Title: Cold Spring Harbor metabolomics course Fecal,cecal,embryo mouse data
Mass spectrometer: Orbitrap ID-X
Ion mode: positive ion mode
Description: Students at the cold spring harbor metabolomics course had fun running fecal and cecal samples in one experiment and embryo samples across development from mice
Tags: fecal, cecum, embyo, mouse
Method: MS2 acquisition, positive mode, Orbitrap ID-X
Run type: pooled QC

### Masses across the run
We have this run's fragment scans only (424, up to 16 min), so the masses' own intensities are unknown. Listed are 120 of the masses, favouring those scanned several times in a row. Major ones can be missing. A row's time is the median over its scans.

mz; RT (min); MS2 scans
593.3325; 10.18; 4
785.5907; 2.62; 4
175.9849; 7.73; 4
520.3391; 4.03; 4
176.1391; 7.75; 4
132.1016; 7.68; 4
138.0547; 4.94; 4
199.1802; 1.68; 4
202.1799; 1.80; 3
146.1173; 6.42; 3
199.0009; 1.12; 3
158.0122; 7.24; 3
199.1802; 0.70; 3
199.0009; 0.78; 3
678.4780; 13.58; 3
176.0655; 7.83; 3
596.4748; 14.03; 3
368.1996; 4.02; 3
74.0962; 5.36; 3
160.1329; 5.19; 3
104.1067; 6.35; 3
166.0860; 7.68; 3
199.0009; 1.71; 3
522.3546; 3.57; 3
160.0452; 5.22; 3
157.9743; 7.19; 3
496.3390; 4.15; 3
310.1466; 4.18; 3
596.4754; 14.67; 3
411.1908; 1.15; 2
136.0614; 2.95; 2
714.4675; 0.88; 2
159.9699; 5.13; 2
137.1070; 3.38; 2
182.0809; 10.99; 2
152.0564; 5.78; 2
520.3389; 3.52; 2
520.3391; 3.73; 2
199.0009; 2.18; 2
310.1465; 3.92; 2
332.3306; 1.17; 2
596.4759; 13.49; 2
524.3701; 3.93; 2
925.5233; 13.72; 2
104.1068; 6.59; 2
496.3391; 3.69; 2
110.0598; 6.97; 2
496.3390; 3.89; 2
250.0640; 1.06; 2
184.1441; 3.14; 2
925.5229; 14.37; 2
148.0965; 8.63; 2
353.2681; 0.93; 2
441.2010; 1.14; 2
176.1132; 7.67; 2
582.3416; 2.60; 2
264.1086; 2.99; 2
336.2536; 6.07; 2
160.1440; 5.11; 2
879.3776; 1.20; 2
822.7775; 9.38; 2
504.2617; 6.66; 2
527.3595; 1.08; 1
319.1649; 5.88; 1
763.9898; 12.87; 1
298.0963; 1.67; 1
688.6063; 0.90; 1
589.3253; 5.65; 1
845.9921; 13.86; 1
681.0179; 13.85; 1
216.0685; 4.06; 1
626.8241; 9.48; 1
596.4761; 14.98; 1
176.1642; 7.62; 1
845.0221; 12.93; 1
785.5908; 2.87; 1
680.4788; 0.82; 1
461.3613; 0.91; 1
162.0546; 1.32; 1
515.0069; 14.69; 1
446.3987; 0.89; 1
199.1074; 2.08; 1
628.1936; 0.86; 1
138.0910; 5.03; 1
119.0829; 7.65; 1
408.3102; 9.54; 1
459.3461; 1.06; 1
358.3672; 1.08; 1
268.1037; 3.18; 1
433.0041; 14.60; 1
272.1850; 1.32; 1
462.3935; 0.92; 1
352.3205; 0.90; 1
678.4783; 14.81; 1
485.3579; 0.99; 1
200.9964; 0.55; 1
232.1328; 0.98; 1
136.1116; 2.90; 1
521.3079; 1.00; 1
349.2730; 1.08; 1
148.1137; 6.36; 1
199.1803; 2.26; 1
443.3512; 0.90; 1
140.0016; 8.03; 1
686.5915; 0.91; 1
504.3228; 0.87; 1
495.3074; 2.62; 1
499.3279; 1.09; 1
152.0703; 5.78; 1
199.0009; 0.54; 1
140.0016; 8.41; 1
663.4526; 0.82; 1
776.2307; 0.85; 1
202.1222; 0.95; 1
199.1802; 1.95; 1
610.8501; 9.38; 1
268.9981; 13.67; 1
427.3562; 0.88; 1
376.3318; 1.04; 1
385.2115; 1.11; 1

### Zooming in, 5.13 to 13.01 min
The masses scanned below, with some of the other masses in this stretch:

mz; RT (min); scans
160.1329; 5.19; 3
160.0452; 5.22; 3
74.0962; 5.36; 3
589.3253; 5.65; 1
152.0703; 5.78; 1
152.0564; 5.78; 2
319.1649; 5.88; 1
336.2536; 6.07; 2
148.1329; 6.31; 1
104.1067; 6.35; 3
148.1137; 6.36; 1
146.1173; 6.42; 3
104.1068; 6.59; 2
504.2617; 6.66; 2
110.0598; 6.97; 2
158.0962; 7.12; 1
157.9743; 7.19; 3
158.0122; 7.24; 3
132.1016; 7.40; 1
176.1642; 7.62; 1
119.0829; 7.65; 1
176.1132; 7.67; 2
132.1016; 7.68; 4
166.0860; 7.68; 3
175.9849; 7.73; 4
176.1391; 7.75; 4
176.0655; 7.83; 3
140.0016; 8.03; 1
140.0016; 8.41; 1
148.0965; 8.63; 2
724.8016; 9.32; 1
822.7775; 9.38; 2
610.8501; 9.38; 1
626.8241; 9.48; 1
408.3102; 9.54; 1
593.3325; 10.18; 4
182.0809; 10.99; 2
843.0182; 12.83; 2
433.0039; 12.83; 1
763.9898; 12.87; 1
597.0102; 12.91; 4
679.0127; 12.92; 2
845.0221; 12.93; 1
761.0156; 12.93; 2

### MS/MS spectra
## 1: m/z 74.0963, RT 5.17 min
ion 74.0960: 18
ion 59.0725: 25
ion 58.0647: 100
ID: Composition C4H12N+; not identified further.

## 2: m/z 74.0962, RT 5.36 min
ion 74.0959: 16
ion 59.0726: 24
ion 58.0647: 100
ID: Composition C4H12N+; not identified further. Class: Organonitrogen compounds.

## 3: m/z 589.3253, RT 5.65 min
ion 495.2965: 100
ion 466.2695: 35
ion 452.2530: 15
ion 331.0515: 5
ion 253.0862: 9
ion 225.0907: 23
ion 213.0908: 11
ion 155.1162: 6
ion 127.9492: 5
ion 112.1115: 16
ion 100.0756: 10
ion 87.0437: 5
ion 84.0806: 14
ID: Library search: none. Formula: undetermined. Small ions: 112.1115 C7H14N+, 87.0437 C4H7O2+, 84.0806 C5H10N+.

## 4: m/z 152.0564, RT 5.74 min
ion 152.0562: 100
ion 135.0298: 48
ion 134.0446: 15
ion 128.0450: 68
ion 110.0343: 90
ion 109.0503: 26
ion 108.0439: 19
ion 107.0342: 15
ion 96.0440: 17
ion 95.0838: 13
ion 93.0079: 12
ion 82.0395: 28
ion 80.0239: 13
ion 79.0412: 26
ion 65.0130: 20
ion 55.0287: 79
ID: Composition C5H6N5O+; not identified further.

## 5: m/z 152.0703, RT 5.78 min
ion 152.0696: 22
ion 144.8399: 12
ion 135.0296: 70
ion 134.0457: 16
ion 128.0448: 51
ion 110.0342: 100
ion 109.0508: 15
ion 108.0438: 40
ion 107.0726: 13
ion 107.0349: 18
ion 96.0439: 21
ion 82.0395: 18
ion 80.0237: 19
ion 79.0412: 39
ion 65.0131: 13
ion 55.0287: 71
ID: Likely formula C8H9NO2 ([M+H]+, ion C8H10NO2+). Much of the strong signal is not assigned to this ion.

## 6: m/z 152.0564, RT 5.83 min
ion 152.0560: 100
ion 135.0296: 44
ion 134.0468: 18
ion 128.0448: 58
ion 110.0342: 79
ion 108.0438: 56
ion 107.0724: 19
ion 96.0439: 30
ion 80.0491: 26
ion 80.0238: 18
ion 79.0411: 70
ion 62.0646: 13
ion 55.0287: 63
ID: Composition C5H6N5O+; not identified further.

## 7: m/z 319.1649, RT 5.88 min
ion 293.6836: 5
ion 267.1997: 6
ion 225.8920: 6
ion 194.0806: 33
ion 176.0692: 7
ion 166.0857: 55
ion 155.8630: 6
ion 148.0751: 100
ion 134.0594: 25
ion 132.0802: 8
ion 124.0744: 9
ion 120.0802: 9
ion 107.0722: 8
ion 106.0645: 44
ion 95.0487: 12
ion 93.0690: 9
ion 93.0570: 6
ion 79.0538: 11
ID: Likely formula C17H22N2O4 ([M+H]+, ion C17H23N2O4+).

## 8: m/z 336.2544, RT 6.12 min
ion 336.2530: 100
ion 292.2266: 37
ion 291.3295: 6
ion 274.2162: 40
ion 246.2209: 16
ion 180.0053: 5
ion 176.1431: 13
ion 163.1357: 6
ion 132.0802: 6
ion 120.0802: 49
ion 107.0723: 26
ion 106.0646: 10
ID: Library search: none. Formula: undetermined. Small ions: 132.0802 C9H10N+, 120.0802 C8H10N+, 106.0646 C7H8N+.

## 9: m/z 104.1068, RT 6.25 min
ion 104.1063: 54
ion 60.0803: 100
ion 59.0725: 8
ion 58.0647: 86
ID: Best structure, with high confidence: Choline, C[N+](C)(C)CCO (C5H14NO, [M]+).
Chance of each structure for C5H14NO [M]+:
Choline, C[N+](C)(C)CCO, p=92%
not listed, p=8%

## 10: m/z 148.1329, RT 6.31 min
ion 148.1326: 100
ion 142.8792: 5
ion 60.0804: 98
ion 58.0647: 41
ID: Likely formula C7H17NO2 ([M+H]+, ion C7H18NO2+).

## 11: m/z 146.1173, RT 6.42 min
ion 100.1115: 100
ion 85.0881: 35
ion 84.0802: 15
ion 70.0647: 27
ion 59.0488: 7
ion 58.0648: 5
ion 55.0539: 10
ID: Composition C7H16NO2+; not identified further.

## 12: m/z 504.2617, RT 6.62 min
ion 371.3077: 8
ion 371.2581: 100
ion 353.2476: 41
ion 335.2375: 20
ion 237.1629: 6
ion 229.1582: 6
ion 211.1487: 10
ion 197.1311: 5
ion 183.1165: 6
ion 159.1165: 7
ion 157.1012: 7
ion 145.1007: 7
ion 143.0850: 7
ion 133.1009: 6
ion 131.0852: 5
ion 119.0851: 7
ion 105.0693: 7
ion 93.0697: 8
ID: [M+NH4]+ of C24H38O8S; a weak lead is CC(CCC(=O)O)C1CCC2C3C(OS(=O)(=O)O)CC4CC(=O)CCC4(C)C3CC(O)C12C or something close to it.
Chance of each structure for C24H38O8S [M+NH4]+:
CC(CCC(=O)O)C1CCC2C3C(OS(=O)(=O)O)CC4CC(=O)CCC4(C)C3CC(O)C12C, p=40%
CC(CCC(=O)O)C1CCC2C3C(O)CC4CC(=O)CCC4(C)C3CC(OS(=O)(=O)O)C12C (in silico), p=3%
CC(CCC(=O)O)C1CCC2C3C(O)C=C4CC(OS(=O)(=O)O)CCC4(C)C3CC(O)C12C (in silico), p=3%
not listed, p=54%

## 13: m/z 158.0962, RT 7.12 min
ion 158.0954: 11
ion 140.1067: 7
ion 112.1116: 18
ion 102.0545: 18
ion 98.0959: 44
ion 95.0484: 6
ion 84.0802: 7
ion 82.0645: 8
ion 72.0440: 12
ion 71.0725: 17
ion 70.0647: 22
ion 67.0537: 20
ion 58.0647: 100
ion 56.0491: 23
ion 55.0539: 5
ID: Ion formula probably C11H12N+.

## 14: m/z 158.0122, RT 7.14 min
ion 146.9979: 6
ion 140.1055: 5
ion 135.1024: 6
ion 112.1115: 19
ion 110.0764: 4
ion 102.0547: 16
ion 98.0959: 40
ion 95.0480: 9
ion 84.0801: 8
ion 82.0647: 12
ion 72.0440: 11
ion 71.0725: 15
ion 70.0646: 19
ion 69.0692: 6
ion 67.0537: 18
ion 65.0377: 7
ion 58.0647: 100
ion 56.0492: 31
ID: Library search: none. Formula: undetermined.

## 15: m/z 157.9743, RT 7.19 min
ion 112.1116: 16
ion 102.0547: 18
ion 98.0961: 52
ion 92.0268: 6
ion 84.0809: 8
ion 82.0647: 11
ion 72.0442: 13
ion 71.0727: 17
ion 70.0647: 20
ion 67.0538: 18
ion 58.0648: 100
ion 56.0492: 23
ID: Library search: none. Formula: undetermined.

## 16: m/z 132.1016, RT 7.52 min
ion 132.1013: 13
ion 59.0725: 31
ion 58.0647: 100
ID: Composition C6H14NO2+; not identified further.
Chance of each structure:
(2-methoxy-2-oxoethyl)-trimethylazanium, COC(=O)C[N+](C)(C)C as [M]+, p=7%
Alanine betaine, CC(C(=O)[O-])[N+](C)(C)C as [M]+, p=5%
not listed, p=88%

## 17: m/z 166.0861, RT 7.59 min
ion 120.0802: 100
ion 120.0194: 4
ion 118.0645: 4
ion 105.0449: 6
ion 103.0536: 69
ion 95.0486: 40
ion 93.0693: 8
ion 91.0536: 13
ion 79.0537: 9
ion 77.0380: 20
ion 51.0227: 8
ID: Putatively Phenylalanine (C9H11NO2, [M+H]+): c1(CC(N)C(=O)O)ccccc1

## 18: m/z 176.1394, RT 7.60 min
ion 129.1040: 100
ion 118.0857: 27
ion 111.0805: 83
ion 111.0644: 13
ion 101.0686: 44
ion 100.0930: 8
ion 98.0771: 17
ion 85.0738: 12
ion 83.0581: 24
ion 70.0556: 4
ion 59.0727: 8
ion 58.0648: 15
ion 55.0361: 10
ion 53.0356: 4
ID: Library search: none. Formula: undetermined. Small ions: 118.0857 C5H12NO2+, 58.0648 C3H8N+.

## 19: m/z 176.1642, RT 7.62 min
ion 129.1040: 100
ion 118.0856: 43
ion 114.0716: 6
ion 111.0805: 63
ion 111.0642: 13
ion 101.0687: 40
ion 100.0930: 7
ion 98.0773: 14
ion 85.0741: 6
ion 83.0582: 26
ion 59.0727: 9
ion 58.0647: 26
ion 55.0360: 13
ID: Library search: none. Formula: undetermined. Small ions: 118.0856 C5H12NO2+, 58.0647 C3H8N+.

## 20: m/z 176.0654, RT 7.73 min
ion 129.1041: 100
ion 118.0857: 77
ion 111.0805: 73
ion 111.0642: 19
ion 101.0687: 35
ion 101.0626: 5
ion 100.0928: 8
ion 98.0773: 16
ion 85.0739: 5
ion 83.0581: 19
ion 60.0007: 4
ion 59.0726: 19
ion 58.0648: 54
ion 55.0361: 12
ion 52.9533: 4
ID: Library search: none. Formula: undetermined.

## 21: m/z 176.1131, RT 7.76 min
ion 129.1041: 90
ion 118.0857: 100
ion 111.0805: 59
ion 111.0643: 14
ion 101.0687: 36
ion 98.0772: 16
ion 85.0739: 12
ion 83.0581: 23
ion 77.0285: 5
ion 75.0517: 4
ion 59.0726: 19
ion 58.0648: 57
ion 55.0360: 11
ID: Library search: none. Formula: undetermined. Small ions: 118.0857 C5H12NO2+.

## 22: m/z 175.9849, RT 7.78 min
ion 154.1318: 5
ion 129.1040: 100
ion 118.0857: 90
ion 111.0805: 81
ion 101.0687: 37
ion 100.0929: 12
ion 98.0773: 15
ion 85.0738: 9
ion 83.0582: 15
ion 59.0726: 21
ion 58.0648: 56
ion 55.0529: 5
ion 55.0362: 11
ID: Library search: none. Formula: undetermined.

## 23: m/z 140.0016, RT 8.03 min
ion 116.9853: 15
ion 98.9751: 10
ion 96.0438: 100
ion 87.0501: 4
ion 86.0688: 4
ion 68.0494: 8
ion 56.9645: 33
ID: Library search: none. Formula: undetermined.

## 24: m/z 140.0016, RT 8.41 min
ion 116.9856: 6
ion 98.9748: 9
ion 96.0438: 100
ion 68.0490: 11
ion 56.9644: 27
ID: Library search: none. Formula: undetermined.

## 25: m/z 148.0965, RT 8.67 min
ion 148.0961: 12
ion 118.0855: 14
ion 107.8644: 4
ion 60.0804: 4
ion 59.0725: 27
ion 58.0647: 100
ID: Composition C6H14NO3+; not identified further.
Chance of each structure for C6H14NO3 [M]+:
Serine betaine, C[N+](C)(C)C(CO)C(=O)O, p=17%
C[N+](C)(C)CC(=O)OCO (in silico), p=4%
not listed, p=79%

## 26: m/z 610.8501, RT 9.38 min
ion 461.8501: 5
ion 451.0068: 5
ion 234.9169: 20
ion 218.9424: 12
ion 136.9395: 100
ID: Reads as inorganic or metal-containing ion.

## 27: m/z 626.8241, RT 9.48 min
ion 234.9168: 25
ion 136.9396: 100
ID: Reads as inorganic or metal-containing ion.

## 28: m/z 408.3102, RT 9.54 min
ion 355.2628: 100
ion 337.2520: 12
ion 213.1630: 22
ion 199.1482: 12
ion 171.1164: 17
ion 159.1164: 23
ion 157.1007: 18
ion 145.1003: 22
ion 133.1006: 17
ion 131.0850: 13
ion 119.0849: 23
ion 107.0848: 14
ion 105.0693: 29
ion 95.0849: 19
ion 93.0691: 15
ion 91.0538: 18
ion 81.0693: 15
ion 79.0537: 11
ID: Composition C24H42NO4+; not identified further.
Chance of each structure for C24H38O4 [M+NH4]+:
Apocholic acid, CC(CCC(=O)O)C1CCC2=C3CCC4CC(O)CCC4(C)C3CC(O)C21C, p=37%
7alpha-hydroxy-3-oxo-5beta-cholan-24-oate, CC(CCC(=O)O)C1CCC2C3C(O)CC4CC(=O)CCC4(C)C3CCC12C, p=7%
not listed, p=56%

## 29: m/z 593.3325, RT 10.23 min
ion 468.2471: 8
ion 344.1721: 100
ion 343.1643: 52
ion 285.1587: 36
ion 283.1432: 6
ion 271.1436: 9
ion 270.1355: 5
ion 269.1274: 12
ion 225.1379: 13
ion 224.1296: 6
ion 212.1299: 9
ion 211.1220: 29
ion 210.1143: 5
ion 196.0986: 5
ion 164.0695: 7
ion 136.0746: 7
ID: Likely formula C33H44N4O6 ([M+H]+, ion C33H45N4O6+).

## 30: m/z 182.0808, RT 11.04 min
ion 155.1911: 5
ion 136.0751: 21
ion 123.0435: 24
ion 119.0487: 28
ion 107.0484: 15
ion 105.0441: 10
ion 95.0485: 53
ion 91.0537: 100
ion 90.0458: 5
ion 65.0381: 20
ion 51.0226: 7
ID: Putatively Tyrosine (C9H11NO3, [M+H]+): NC(Cc1ccc(O)cc1)C(=O)O

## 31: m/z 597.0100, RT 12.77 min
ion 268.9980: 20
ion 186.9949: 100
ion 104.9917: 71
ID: Probably not a sample metabolite as such: salt cluster ion, C14H21O14Na8+.

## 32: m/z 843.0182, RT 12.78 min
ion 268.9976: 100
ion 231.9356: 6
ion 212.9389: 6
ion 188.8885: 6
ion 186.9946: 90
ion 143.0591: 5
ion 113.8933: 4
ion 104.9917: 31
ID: Probably not a sample metabolite as such: salt cluster ion, C20H30O20Na11+.

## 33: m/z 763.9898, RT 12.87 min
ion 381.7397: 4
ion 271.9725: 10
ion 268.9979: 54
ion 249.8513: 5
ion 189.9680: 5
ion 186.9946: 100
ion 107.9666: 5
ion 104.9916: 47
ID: Probably not a sample metabolite as such: salt cluster ion, C16H24NO19Na10+.

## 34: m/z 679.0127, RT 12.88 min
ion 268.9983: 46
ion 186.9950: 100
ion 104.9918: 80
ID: Probably not a sample metabolite as such: salt cluster ion, C16H24O16Na9+.

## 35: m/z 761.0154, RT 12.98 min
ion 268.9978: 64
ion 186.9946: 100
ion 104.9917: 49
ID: Probably not a sample metabolite as such: salt cluster ion, C18H27O18Na10+.

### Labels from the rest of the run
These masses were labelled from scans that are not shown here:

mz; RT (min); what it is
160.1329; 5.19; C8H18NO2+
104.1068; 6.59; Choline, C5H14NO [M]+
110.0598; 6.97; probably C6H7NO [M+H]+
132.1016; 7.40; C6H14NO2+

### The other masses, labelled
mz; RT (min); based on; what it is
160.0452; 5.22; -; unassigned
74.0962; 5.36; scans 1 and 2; C4H12N+
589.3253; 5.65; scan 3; unassigned
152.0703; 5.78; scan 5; probably C8H9NO2 [M+H]+ (the spectrum may be mixed)
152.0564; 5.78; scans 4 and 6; C5H6N5O+
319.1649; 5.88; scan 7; probably C17H22N2O4 [M+H]+
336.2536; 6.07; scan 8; unassigned
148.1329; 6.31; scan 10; probably C7H17NO2 [M+H]+
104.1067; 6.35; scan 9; Choline, C5H14NO [M]+
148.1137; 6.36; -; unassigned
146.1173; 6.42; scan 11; C7H16NO2+
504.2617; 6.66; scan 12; tentatively CC(CCC(=O)O)C1CCC2C3C(OS(=O)(=O)O)CC4CC(=O)CCC4(C)C3CC(O)C12C or an isomer, C24H38O8S [M+NH4]+
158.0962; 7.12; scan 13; tentatively C11H12N+
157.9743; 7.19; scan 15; unassigned
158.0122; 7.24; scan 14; unassigned
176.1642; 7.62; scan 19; unassigned
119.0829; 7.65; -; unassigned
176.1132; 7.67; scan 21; unassigned
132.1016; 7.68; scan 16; C6H14NO2+
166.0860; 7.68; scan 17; putatively Phenylalanine, C9H11NO2 [M+H]+
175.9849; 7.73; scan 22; unassigned
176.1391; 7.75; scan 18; unassigned
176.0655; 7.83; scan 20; unassigned
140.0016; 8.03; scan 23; unassigned
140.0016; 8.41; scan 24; unassigned
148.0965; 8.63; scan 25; C6H14NO3+
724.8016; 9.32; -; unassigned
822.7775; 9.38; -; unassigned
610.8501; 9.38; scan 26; probably an inorganic or metal-containing ion
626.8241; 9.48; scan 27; probably an inorganic or metal-containing ion
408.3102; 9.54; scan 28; C24H42NO4+
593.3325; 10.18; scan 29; probably C33H44N4O6 [M+H]+
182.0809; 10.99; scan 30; putatively Tyrosine, C9H11NO3 [M+H]+
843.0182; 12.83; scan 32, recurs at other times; probably a salt cluster ion (perhaps background, or a peak's tail)
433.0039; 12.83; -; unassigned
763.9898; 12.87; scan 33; probably a salt cluster ion
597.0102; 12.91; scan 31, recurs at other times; probably a salt cluster ion (perhaps background, or a peak's tail)
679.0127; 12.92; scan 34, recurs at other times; probably a salt cluster ion (perhaps background, or a peak's tail)
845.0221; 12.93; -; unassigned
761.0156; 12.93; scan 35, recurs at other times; probably a salt cluster ion (perhaps background, or a peak's tail)